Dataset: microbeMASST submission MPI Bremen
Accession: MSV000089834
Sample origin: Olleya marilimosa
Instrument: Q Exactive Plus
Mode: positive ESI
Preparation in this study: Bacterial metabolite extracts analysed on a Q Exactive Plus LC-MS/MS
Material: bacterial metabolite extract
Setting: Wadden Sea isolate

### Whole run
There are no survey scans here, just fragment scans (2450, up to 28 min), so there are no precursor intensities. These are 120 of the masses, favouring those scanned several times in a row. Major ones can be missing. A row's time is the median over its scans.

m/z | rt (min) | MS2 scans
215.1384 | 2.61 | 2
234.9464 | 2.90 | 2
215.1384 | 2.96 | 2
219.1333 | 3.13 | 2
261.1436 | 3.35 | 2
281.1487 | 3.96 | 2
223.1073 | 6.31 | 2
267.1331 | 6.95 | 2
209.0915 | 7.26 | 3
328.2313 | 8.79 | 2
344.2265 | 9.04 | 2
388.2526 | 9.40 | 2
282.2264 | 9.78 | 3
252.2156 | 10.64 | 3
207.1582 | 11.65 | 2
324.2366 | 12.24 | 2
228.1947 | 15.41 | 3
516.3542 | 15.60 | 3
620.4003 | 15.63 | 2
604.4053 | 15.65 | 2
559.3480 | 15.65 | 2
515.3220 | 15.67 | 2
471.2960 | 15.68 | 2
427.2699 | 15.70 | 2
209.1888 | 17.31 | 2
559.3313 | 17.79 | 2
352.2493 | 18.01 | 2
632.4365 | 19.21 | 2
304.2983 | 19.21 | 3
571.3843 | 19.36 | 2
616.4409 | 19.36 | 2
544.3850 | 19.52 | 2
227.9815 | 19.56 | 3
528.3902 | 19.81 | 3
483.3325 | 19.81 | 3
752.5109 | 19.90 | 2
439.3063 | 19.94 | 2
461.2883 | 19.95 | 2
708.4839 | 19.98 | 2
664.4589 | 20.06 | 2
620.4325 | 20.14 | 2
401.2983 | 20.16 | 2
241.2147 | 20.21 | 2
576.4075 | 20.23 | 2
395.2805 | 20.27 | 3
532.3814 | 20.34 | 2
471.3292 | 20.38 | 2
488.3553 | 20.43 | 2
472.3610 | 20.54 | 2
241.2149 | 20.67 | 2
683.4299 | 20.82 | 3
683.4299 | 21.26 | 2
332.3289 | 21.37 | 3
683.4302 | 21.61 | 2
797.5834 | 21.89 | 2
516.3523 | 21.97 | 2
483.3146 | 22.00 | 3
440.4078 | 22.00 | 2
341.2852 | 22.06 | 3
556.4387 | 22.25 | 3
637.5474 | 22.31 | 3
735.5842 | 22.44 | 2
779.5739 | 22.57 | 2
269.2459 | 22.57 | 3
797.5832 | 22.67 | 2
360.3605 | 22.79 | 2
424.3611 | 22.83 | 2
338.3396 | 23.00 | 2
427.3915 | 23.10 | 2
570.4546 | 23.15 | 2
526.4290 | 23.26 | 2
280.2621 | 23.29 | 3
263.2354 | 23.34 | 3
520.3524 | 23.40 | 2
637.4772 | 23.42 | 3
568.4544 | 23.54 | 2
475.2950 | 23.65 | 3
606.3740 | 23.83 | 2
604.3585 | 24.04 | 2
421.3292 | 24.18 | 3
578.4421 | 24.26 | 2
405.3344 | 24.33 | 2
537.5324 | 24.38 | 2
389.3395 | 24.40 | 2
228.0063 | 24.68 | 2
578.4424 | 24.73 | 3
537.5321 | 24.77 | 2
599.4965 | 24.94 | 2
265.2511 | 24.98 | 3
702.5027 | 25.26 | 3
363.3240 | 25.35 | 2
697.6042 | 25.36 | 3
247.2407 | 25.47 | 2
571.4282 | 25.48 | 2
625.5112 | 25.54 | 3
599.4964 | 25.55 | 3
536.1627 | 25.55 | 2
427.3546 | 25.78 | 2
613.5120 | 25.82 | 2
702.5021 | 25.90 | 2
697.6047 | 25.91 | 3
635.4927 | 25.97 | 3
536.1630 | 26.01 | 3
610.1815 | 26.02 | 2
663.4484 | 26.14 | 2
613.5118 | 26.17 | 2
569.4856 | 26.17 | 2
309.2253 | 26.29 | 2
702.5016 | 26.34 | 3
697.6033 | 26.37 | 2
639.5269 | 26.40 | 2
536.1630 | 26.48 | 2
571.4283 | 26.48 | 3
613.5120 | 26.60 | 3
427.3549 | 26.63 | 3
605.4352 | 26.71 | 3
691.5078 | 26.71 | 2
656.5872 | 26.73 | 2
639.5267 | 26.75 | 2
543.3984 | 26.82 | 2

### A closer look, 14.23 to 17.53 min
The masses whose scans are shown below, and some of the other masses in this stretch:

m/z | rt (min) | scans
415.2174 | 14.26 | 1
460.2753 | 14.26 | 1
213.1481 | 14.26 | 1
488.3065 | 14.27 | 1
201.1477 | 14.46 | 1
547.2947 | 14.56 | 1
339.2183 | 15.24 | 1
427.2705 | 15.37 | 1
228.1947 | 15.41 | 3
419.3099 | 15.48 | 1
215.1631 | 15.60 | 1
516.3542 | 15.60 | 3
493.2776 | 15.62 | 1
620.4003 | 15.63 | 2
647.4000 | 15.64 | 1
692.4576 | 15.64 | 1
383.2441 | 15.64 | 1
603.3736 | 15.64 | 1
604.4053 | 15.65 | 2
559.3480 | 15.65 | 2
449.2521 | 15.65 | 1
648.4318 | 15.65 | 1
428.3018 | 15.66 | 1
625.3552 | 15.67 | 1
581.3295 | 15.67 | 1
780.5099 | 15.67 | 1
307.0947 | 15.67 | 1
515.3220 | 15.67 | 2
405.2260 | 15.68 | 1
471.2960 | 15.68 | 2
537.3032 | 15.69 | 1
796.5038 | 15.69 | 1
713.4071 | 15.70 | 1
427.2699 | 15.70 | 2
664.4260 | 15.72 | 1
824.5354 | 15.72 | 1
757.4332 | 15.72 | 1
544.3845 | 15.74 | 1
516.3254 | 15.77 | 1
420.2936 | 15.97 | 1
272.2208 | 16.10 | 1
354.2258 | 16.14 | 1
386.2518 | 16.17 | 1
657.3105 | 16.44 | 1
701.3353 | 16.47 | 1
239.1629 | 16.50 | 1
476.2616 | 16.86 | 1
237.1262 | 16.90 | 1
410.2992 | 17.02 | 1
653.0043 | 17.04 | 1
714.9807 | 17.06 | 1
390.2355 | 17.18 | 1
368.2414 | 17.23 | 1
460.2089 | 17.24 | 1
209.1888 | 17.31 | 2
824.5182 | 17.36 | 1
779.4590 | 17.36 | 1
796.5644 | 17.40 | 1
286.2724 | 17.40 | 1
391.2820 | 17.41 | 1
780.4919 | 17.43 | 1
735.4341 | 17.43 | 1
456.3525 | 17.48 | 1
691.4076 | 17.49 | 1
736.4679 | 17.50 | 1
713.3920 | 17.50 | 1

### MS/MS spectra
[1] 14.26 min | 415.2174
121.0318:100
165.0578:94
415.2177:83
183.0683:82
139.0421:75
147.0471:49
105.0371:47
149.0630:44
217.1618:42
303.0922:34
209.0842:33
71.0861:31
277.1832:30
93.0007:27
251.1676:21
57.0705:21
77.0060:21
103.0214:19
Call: Small ions: 71.0861 C5H11+, 57.0705 C4H9+. No confident formula. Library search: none.

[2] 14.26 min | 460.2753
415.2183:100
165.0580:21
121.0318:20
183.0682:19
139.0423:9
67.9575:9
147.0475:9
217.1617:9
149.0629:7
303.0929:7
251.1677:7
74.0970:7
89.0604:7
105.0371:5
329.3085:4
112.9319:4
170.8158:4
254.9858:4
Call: Losses from the precursor: C2H7N to 415.2183. Small ions: 74.0970 C4H12N+. No confident formula. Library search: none.

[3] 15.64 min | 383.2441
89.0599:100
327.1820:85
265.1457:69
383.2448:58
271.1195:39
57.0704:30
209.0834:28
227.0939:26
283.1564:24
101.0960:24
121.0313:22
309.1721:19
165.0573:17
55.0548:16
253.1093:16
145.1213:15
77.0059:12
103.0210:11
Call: Losses from the precursor: C4H8 to 327.1820. Fragment formulas: 327.1820 C14H31O6S+, 271.1195 C10H23O6S+, 265.1457 C12H25O4S+, 89.0599 C4H9O2+. Tentative composition C18H39O6S+. Confidence 0.59.

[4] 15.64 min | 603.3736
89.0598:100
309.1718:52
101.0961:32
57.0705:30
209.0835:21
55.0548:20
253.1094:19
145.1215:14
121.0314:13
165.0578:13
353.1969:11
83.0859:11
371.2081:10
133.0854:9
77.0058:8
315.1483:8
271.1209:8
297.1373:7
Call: Small ions: 101.0961 C6H13O+, 89.0598 C4H9O2+, 83.0859 C6H11+, 57.0705 C4H9+, 55.0548 C4H7+. No confident formula. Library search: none.

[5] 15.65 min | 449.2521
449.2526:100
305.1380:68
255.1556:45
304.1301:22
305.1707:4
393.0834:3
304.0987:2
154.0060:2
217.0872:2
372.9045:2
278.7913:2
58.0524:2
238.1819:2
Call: Likely formula C20H42O7S ([M+Na]+, ion C20H42NaO7S+). Confidence 0.78.
Possible structures for C20H42O7S [M+Na]+ (probability): CCCCOCCOCCOCCOCCS(=O)CCOCCOCCCC (in silico) (15%); other (85%)

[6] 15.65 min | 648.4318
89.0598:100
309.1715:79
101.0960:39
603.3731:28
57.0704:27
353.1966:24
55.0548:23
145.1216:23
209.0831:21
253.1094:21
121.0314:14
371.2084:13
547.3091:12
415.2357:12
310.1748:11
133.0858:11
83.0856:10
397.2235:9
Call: Tentative composition C33H62NO11+. The call may need more than this one scan. Confidence 0.60.

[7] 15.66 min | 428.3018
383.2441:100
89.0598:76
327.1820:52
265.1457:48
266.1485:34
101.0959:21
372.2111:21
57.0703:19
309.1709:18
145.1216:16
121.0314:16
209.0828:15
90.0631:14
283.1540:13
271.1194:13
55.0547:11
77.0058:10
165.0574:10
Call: Losses from the precursor: C2H7N to 383.2441. Fragments: 383.2441 C18H39O6S+, 327.1820 C14H31O6S+, 89.0598 C4H9O2+. Likely formula C20H42O6S ([M+NH4]+, ion C20H46NO6S+). Confidence 0.81.
Possible structures for C20H42O6S [M+NH4]+ (probability): CCCCCCOCCOCCS(=O)CCOCCOCCOCCCC (in silico) (11%); other (89%)

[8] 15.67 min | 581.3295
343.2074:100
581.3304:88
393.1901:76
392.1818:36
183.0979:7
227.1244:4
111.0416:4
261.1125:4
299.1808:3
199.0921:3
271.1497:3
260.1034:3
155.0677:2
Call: Tentative composition C26H54NaO10S+. Another ion of the same compound would help confirm this. Confidence 0.69.

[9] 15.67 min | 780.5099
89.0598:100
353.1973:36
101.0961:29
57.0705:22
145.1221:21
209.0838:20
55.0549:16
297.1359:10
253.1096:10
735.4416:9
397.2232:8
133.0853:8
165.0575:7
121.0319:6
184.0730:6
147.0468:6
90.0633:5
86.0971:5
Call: Small ions: 145.1221 C8H17O2+, 101.0961 C6H13O+, 89.0598 C4H9O2+, 57.0705 C4H9+, 55.0549 C4H7+. No confident formula. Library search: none.

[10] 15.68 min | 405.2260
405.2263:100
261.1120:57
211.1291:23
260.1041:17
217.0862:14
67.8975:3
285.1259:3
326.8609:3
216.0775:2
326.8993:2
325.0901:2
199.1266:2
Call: Assigned ions: 261.1120 C10H22NaO4S+, 211.1291 C10H20NaO3+. Tentative composition C18H38NaO6S+. Confidence 0.52.
Possible structures for C18H38O6S [M+Na]+ (probability): CCCCOCCOCCOCCS(=O)CCOCCOCCCC (in silico) (16%); other (84%)

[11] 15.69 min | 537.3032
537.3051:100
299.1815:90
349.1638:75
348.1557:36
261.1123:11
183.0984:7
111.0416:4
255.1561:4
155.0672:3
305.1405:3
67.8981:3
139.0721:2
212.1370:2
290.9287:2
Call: Tentative composition C24H50NaO9S+. Another ion of the same compound would help confirm this. Confidence 0.69.

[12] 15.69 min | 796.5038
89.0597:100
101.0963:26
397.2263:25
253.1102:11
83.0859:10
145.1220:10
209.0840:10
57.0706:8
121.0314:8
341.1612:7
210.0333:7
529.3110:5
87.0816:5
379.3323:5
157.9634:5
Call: Small ions: 145.1220 C8H17O2+, 101.0963 C6H13O+, 89.0597 C4H9O2+, 83.0859 C6H11+, 57.0706 C4H9+. No confident formula. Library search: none.

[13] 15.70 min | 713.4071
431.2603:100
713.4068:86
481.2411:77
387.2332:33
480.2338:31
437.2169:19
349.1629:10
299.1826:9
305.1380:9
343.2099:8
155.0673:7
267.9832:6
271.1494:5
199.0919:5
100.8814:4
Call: Tentative composition C32H66NaO13S+. Another ion of the same compound would help confirm this. Confidence 0.54.

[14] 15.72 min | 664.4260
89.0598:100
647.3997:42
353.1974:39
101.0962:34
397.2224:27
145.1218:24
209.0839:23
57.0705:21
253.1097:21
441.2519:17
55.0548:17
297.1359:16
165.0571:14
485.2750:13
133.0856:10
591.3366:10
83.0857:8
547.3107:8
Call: Losses from the precursor: NH3 to 647.3997. Assigned product ions: 647.3997 C30H63O12S+, 353.1974 C16H33O6S+, 89.0598 C4H9O2+. Tentative composition C30H66NO12S+. Confidence 0.52.

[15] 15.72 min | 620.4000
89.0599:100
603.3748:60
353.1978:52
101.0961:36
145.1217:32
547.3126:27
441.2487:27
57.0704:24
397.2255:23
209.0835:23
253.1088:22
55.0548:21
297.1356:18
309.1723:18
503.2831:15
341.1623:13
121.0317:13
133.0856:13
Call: Losses from the precursor: NH3 to 603.3748. Likely formula C28H58O11S ([M+NH4]+, ion C28H62NO11S+). A better scan would help confirm this. Confidence 0.71.

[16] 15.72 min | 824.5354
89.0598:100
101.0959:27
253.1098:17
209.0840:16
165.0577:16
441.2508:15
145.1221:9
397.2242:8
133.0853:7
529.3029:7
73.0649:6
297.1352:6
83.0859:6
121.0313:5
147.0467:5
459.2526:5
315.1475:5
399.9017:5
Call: Small ions: 145.1221 C8H17O2+, 101.0959 C6H13O+, 89.0598 C4H9O2+, 83.0859 C6H11+, 73.0649 C4H9O+. No confident formula. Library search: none.

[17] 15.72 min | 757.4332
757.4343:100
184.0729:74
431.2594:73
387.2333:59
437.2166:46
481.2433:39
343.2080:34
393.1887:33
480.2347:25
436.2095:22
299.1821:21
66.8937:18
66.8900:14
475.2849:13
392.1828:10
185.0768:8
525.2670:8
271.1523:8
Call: No confident formula. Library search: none.

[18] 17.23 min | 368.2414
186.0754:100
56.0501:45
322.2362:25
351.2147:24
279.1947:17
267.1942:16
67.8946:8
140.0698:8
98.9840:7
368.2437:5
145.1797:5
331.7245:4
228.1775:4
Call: Assigned product ions: 351.2147 C20H31O5+, 322.2362 C19H32NO3+, 279.1947 C17H27O3+, 267.1942 C16H27O3+, 186.0754 C8H12NO4+, 56.0501 C3H6N+. Ion formula C20H34NO5+; adduct and structure open. Confidence 0.99. Class: Carboxylic acids and derivatives.

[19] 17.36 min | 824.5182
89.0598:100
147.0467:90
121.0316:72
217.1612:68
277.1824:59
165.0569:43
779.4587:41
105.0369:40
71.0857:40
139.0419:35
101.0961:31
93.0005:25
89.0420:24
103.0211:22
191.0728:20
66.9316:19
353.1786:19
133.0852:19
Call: Small ions: 101.0961 C6H13O+, 89.0598 C4H9O2+, 71.0857 C5H11+. No confident formula. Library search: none.

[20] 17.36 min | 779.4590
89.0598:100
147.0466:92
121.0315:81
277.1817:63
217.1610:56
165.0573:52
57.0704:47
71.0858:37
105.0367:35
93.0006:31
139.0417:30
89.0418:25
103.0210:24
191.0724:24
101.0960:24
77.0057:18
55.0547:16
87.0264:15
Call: Small ions: 101.0960 C6H13O+, 89.0598 C4H9O2+, 71.0858 C5H11+, 57.0704 C4H9+, 55.0547 C4H7+. No confident formula. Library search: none.

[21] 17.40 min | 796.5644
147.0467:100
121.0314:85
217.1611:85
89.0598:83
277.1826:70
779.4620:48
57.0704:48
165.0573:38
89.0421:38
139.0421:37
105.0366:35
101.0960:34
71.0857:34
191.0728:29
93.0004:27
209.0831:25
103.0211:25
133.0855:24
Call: Small ions: 101.0960 C6H13O+, 89.0598 C4H9O2+, 71.0857 C5H11+, 57.0704 C4H9+. No confident formula. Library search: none.

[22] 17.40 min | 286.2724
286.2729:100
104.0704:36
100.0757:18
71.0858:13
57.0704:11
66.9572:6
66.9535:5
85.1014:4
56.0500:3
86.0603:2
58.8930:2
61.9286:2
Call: Peaks explained: 104.0704 C4H10NO2+, 100.0757 C5H10NO+, 71.0858 C5H11+. Likely formula C17H35NO2 ([M+H]+, ion C17H36NO2+). Confidence 0.73.
Possible structures for C17H35NO2 [M+H]+ (probability): 4-oxido-4-tridecylmorpholin-4-ium, CCCCCCCCCCCCC[N+]1([O-])CCOCC1 (10%); other (90%)

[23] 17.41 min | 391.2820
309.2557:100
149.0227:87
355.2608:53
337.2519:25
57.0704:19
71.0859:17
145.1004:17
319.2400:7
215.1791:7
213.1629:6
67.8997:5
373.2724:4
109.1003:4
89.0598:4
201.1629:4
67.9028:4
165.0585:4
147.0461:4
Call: Fragment formulas: 309.2557 C23H33+, 149.0227 C8H5O3+. Formula C24H38O4, ion [M+H]+. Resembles 12-Ketolithocholic acid (CC(CCC(=O)O)C1CCC2C3CCC4CC(O)CCC4(C)C3CC(=O)C12C) but not peak for peak; possibly an isomer. Belongs to Lipids and lipid-like molecules > Steroids and steroid derivatives.

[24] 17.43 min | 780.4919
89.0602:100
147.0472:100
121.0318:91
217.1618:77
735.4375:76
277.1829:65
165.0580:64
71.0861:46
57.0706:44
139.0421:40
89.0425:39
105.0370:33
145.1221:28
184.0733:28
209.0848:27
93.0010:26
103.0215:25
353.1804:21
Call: Losses from the precursor: C2H7N to 735.4375. Small ions: 145.1221 C8H17O2+, 89.0602 C4H9O2+, 71.0861 C5H11+, 57.0706 C4H9+. No confident formula. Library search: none.

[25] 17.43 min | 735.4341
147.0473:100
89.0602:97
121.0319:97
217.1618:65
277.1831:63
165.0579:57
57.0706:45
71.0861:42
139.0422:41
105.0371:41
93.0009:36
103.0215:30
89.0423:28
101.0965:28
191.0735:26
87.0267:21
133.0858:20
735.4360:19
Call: Small ions: 133.0858 C6H13O3+, 101.0965 C6H13O+, 89.0602 C4H9O2+, 71.0861 C5H11+. No confident formula. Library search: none.

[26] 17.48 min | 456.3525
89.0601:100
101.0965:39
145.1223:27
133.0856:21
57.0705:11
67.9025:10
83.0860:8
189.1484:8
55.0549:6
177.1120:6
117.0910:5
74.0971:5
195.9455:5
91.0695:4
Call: Tentatively CCCCOCCOCCOCCOCCOCCOCCOCCOCCCC (C22H46O8, [M+NH4]+). Confidence 0.64. Class: Organooxygen compounds.
Possible structures for C22H46O8 [M+NH4]+ (probability): CCCCOCCOCCOCCOCCOCCOCCOCCOCCCC (64%); other (36%)

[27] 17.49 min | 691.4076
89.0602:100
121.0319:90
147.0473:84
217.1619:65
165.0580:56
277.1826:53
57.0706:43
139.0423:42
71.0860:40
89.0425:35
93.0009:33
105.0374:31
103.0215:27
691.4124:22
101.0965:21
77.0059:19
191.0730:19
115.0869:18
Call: Small ions: 115.0869 C5H11N2O+, 101.0965 C6H13O+, 89.0602 C4H9O2+, 71.0860 C5H11+, 57.0706 C4H9+. No confident formula. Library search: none.

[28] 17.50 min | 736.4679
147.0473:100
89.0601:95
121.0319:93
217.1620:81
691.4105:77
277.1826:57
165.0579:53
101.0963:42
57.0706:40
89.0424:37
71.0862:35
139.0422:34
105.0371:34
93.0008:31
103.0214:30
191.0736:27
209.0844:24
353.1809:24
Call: Losses from the precursor: C2H7N to 691.4105. Small ions: 101.0963 C6H13O+, 89.0601 C4H9O2+, 71.0862 C5H11+, 57.0706 C4H9+. No confident formula. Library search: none.

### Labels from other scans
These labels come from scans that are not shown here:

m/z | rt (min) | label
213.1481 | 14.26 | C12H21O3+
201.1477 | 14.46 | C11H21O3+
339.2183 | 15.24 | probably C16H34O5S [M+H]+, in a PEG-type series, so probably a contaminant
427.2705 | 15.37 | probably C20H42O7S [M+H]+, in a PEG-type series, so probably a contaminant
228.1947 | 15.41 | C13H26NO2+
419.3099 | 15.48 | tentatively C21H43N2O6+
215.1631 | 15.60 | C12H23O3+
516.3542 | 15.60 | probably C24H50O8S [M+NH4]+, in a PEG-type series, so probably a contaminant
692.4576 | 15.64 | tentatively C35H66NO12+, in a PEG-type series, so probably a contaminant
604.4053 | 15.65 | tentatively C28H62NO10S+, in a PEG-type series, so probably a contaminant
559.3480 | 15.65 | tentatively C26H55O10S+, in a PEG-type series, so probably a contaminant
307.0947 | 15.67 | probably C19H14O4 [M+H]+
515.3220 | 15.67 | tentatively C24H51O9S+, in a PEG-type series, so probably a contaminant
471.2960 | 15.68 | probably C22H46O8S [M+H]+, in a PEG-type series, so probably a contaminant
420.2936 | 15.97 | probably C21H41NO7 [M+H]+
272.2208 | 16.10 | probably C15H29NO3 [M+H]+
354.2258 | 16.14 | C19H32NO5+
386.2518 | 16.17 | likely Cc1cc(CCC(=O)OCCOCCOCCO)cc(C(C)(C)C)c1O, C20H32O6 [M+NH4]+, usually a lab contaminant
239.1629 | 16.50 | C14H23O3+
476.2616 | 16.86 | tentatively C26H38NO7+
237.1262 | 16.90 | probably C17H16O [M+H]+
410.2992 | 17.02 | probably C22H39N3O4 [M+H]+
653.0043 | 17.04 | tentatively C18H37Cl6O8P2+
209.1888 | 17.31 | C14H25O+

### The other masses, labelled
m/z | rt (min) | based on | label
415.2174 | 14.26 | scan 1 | not assigned
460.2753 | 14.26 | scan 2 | not assigned
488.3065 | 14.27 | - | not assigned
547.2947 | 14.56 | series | likely an ethoxylated polymer, one of a series 44.026 Da apart in neutral mass
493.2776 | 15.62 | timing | probably [M+Na]+ of the molecule that gives 471.2960 (C22H46O8S), in a PEG-type series, so probably a contaminant
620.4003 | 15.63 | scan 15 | probably C28H58O11S [M+NH4]+
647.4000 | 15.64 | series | likely an ethoxylated polymer, one of a series 44.026 Da apart in neutral mass
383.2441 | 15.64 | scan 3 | tentatively C18H39O6S+, in a PEG-type series, so probably a contaminant
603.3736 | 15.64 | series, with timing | probably [M+H]+ of the molecule that gives 620.4003 (C28H58O11S)
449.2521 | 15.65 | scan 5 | probably C20H42O7S [M+Na]+, in a PEG-type series, so probably a contaminant
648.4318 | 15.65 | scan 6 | tentatively C33H62NO11+, in a PEG-type series, so probably a contaminant
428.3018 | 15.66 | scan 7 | probably C20H42O6S [M+NH4]+, in a PEG-type series, so probably a contaminant
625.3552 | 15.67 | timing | probably [M+Na]+ of the molecule that gives 620.4003 (C28H58O11S)
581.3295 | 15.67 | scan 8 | tentatively C26H54NaO10S+, in a PEG-type series, so probably a contaminant
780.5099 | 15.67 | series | likely an ethoxylated polymer, one of a series 44.026 Da apart in neutral mass
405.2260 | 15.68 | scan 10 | tentatively C18H38NaO6S+, in a PEG-type series, so probably a contaminant
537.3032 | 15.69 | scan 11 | tentatively C24H50NaO9S+, in a PEG-type series, so probably a contaminant
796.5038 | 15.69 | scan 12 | not assigned
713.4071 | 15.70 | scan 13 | tentatively C32H66NaO13S+, in a PEG-type series, so probably a contaminant
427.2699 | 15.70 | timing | probably [M+H]+ of the molecule that gives 449.2521 (C20H42O7S), in a PEG-type series, so probably a contaminant
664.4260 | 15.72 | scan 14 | tentatively C30H66NO12S+
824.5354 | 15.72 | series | likely an ethoxylated polymer, one of a series 44.026 Da apart in neutral mass
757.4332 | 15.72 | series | likely an ethoxylated polymer, one of a series 44.026 Da apart in neutral mass
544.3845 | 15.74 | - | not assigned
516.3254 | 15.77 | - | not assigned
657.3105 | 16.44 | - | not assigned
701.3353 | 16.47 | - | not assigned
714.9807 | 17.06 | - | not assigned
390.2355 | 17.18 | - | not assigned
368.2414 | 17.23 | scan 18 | C20H34NO5+
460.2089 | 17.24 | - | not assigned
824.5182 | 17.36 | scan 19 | not assigned
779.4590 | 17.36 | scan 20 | not assigned
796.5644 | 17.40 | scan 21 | not assigned
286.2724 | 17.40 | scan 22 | probably C17H35NO2 [M+H]+
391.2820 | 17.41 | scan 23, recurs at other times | tentatively 12-Ketolithocholic acid or an isomer, C24H38O4 [M+H]+ (perhaps background, or a peak's tail)
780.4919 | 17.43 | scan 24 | not assigned
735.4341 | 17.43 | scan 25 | not assigned
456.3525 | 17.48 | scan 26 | tentatively CCCCOCCOCCOCCOCCOCCOCCOCCOCCCC, C22H46O8 [M+NH4]+, usually a lab contaminant
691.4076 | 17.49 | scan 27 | not assigned
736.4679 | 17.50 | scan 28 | not assigned
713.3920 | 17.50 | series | likely an ethoxylated polymer, one of a series 44.026 Da apart in neutral mass

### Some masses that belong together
- At 15.63 min, 3 masses probably come from one molecule, C28H58O11S: 620.4003 [M+NH4]+, 603.3736 [M+H]+ and 625.3552 [M+Na]+.
- At 15.65 min, 2 masses probably come from one molecule, C20H42O7S, in a PEG-type series, so probably a contaminant: 449.2521 [M+Na]+ and 427.2699 [M+H]+.
- At 15.68 min, 2 masses probably come from one molecule, C22H46O8S, in a PEG-type series, so probably a contaminant: 471.2960 [M+H]+ and 493.2776 [M+Na]+.